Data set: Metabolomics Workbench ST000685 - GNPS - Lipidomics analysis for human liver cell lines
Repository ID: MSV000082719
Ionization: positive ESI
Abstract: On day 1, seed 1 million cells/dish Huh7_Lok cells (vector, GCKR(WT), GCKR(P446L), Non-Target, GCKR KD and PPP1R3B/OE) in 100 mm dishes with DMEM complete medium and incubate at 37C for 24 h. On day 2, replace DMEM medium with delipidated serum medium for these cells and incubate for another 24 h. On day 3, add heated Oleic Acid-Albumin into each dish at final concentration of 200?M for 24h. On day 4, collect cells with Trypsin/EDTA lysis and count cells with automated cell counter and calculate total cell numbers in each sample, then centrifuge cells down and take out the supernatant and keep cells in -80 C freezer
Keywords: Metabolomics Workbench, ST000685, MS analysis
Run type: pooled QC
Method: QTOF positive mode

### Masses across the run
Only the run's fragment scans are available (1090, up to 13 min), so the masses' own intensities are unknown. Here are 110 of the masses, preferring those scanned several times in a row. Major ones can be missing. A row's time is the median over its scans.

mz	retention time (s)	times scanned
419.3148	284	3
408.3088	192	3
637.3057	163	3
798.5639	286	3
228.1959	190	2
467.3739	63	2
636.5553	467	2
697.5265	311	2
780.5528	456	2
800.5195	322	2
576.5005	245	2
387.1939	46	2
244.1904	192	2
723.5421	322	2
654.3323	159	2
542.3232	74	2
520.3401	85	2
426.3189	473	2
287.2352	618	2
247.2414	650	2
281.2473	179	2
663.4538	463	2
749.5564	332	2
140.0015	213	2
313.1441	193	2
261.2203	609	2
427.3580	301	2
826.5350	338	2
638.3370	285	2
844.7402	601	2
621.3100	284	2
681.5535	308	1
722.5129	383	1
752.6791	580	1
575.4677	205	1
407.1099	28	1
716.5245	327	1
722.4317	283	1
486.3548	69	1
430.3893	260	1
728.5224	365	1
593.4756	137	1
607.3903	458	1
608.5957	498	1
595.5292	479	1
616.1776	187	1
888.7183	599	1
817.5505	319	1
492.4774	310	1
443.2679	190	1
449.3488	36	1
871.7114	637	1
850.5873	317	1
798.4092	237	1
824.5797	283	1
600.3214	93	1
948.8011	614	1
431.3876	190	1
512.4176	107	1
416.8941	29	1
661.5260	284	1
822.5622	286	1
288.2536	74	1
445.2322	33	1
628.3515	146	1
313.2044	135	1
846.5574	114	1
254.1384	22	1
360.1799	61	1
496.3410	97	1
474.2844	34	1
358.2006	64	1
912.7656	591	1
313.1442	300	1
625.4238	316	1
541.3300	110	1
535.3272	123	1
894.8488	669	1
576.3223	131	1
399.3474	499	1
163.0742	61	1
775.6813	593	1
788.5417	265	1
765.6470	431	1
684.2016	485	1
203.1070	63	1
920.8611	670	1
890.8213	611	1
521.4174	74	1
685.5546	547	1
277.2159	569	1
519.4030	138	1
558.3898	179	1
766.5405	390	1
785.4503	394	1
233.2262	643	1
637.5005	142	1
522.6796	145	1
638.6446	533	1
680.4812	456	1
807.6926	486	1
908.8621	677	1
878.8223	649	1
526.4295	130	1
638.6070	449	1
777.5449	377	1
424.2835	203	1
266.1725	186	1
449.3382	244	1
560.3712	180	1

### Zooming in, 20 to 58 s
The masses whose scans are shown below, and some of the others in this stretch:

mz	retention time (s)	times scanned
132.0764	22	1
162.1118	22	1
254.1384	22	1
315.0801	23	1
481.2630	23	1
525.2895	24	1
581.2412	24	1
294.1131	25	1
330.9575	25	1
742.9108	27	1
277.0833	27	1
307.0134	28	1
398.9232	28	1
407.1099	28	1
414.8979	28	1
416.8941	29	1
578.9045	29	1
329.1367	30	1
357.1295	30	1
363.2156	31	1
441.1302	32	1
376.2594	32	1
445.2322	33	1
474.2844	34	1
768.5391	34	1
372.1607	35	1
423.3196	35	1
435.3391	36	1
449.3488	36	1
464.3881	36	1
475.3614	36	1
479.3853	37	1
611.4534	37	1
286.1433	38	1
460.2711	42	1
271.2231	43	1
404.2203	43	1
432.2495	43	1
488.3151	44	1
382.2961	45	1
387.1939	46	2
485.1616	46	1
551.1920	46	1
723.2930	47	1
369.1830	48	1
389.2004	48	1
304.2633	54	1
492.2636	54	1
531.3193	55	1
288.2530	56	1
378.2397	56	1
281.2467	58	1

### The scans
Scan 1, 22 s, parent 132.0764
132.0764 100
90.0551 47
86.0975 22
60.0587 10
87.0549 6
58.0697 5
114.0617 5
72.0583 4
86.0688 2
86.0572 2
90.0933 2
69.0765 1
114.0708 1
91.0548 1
Best structure, with high confidence: Creatine, CN(CC(=O)O)C(=N)N (C4H9N3O2, [M+H]+). (p = 0.91). Class: Carboxylic acids and derivatives.
Chance of each structure for C4H9N3O2 [M+H]+: Creatine, CN(CC(=O)O)C(=N)N, p=0.91 | something else, p=0.09
Assigned peaks: 132.0764 precursor | 90.0551 C3H8NO2+ | 87.0549 C3H7N2O+

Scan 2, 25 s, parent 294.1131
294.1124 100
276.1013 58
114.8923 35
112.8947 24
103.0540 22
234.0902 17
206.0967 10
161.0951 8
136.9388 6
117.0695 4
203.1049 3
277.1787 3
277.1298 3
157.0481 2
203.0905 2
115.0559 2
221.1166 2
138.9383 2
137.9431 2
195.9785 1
Best structure, with high confidence: oxaprozin, O=C(O)CCc1nc(-c2ccccc2)c(-c2ccccc2)o1 (C18H15NO3, [M+H]+). (p = 0.95).
Chance of each structure for C18H15NO3 [M+H]+: oxaprozin, O=C(O)CCc1nc(-c2ccccc2)c(-c2ccccc2)o1, p=0.95 | something else, p=0.05
Assigned peaks: 294.1124 precursor | 276.1013 C18H14NO2+ | 234.0902 C16H12NO+ | 206.0967 C15H12N+ | 117.0695 C9H9+ | 103.0540 C8H7+

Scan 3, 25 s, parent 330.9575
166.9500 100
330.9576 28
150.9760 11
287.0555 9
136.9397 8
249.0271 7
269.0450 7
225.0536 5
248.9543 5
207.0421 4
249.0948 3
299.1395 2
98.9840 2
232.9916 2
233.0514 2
Reads as inorganic or metal-containing ion. This scan alone may not settle the call. (p = 0.77)

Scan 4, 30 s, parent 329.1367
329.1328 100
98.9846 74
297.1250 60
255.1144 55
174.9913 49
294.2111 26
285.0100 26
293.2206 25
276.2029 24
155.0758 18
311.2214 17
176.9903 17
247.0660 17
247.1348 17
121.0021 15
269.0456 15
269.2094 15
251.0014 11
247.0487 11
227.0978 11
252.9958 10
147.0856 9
No formula scored well. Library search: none.

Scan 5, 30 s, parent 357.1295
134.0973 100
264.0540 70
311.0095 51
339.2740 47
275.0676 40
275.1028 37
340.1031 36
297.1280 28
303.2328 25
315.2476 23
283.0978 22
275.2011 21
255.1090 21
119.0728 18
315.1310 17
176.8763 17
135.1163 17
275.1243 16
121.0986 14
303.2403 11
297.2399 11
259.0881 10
Losses from the precursor: NH3 to 340.1031. Small ions: 135.1163 C10H15+. No formula scored well. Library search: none.

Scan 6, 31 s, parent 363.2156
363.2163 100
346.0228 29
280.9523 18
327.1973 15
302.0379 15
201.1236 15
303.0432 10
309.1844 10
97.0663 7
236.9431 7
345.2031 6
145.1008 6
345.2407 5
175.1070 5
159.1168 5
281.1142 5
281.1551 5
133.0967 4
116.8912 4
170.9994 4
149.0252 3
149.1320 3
Ion formula probably C21H31O5+.

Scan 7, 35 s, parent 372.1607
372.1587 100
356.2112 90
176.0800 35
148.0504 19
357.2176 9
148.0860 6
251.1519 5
Ion formula probably C19H23ClN5O+.

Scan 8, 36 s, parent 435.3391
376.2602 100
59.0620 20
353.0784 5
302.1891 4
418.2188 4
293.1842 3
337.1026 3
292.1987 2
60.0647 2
Tentative formulas, best first: C29H43N2O+ 0.26. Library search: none.

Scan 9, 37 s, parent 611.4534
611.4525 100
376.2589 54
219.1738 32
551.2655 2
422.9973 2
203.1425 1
Tentative formulas, best first: C35H63O8+ 0.28. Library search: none.

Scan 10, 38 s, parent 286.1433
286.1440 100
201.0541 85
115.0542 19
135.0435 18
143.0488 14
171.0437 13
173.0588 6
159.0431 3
Level 2: Piperine | C17H19NO3 | [M+H]+ | c12ccc(C=CC=CC(=O)N3CCCCC3)cc1OCO2.
Assigned peaks: 286.1440 precursor | 201.0541 C12H9O3+ | 173.0588 C11H9O2+ | 171.0437 C11H7O2+ | 159.0431 C10H7O2+ | 143.0488 C10H7O+ | 135.0435 C8H7O2+ | 115.0542 C9H7+

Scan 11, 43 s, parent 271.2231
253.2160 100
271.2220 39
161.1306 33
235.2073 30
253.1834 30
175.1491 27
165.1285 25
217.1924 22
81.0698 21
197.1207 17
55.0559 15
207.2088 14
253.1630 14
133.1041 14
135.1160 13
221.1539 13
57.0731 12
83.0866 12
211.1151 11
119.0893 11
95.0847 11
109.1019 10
No formula scored well. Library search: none.

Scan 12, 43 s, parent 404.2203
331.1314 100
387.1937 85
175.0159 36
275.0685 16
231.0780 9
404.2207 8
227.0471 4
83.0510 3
Reads as metal adduct ion. (p = 0.57)

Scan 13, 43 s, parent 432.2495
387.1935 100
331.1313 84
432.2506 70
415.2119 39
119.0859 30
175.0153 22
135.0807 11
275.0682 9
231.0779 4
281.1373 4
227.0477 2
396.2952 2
Small ions: 135.0807 C9H11O+, 119.0859 C9H11+. Tentative formulas, best first: C21H39NO6P+ 0.08. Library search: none.

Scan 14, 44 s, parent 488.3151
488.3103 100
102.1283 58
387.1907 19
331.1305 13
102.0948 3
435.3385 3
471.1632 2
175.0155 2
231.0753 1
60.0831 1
Small ions: 102.1283 C6H16N+. Tentative formulas, best first: C25H47NO6P+ 0.45. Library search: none.

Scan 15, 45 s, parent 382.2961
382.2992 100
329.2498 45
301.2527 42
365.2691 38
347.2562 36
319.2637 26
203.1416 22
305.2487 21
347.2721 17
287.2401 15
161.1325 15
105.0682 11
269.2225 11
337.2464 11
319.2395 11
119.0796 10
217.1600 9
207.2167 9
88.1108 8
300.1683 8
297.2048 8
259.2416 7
Losses from the precursor: NH3 to 365.2691, H2O + NH3 to 347.2562. Small ions: 161.1325 C12H17+, 88.1108 C5H14N+. No formula scored well. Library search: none.

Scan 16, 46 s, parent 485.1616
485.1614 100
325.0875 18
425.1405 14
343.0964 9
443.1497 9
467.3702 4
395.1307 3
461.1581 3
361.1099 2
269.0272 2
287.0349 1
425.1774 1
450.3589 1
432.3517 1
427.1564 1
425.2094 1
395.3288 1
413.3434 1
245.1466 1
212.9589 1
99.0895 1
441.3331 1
Losses from the precursor: C2H2O to 443.1497, C2H4O2 to 425.1405. No formula scored well. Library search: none.

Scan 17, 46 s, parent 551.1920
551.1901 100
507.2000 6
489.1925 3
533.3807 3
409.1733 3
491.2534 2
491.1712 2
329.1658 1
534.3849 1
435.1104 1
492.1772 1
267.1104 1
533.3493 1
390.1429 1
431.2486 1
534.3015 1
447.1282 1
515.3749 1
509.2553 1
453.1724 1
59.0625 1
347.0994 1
Losses from the precursor: CO2 to 507.2000, C2H4O2 to 491.1712. No formula scored well. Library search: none.

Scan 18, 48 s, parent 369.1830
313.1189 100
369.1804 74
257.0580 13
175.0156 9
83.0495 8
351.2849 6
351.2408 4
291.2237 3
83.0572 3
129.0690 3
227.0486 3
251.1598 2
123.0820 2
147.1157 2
Losses from the precursor: C4H8 to 313.1189. Small ions: 83.0495 C5H7O+. No formula scored well. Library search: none.

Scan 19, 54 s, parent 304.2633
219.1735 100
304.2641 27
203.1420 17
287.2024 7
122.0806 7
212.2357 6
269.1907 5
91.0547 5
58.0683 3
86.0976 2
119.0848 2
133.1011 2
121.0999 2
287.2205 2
Ion formula C20H34NO+; adduct and structure open. (p = 0.99).
Assigned peaks: 304.2641 precursor | 219.1735 C15H23O+ | 212.2357 C14H30N+ | 203.1420 C14H19O+ | 91.0547 C7H7+

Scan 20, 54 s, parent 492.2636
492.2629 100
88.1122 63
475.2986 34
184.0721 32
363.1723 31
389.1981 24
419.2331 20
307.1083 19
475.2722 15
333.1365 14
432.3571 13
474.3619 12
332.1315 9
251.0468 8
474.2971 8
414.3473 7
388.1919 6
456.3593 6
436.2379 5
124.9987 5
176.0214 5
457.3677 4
Small ions: 88.1122 C5H14N+. No formula scored well. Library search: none.

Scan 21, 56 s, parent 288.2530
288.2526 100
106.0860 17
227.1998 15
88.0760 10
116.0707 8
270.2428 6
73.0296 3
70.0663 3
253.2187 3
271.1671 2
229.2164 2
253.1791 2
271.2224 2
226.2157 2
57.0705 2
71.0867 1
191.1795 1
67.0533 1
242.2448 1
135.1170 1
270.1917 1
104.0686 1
Ion formula C16H34NO3+; adduct and structure open. (p = 1.00).
Assigned peaks: 288.2526 precursor | 270.2428 C16H32NO2+ | 229.2164 C14H29O2+ | 227.1998 C14H27O2+ | 226.2157 C14H28NO+ | 191.1795 C14H23+ | 135.1170 C10H15+ | 116.0707 C5H10NO2+ | 106.0860 C4H12NO2+ | 88.0760 C4H10NO+ | 67.0533 C5H7+ | 57.0705 C4H9+

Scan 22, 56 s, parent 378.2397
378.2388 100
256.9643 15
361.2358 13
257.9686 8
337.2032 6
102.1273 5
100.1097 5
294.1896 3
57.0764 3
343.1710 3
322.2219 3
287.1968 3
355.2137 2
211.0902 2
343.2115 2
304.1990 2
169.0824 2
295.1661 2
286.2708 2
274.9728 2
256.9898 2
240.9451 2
Small ions: 102.1273 C6H16N+. No formula scored well. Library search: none.

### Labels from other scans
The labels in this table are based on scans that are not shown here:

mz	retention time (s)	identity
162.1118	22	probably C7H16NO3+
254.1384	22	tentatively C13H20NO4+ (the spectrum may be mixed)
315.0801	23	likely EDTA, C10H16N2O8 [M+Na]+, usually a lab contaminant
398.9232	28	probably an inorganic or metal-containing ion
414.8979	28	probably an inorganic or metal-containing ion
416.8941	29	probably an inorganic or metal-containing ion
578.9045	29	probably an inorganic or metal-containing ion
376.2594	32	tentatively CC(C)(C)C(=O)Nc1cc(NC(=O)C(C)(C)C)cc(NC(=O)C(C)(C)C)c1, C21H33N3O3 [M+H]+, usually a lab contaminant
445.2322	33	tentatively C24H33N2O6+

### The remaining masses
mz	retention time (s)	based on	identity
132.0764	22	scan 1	Creatine, C4H9N3O2 [M+H]+
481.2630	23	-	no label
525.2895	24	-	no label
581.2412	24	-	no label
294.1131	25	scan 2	oxaprozin, C18H15NO3 [M+H]+
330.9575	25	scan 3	probably an inorganic or metal-containing ion
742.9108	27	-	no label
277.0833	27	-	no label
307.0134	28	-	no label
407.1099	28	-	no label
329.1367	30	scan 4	no label
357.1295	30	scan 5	no label
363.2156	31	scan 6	tentatively C21H31O5+
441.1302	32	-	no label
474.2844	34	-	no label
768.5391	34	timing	probably [2M+NH4]+ of the molecule that gives 376.2594 (C21H33N3O3), usually a lab contaminant
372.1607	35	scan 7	tentatively C19H23ClN5O+
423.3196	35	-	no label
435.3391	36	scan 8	no label
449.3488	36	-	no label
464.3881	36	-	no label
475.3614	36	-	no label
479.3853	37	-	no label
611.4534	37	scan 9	no label
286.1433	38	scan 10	putatively Piperine, C17H19NO3 [M+H]+
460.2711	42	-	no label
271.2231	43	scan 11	no label
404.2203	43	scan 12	probably a metal adduct ion
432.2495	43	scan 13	no label
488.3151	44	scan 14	no label
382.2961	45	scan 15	no label
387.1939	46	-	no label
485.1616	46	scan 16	no label
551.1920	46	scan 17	no label
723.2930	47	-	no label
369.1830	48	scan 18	no label
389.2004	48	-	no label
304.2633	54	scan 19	C20H34NO+
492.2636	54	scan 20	no label
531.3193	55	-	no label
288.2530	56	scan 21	C16H34NO3+
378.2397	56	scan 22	no label
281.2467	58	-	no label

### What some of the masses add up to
- At 32 s, 2 masses probably come from one molecule, tentatively CC(C)(C)C(=O)Nc1cc(NC(=O)C(C)(C)C)cc(NC(=O)C(C)(C)C)c1 (C21H33N3O3), usually a lab contaminant: 376.2594 [M+H]+ and 768.5391 [2M+NH4]+.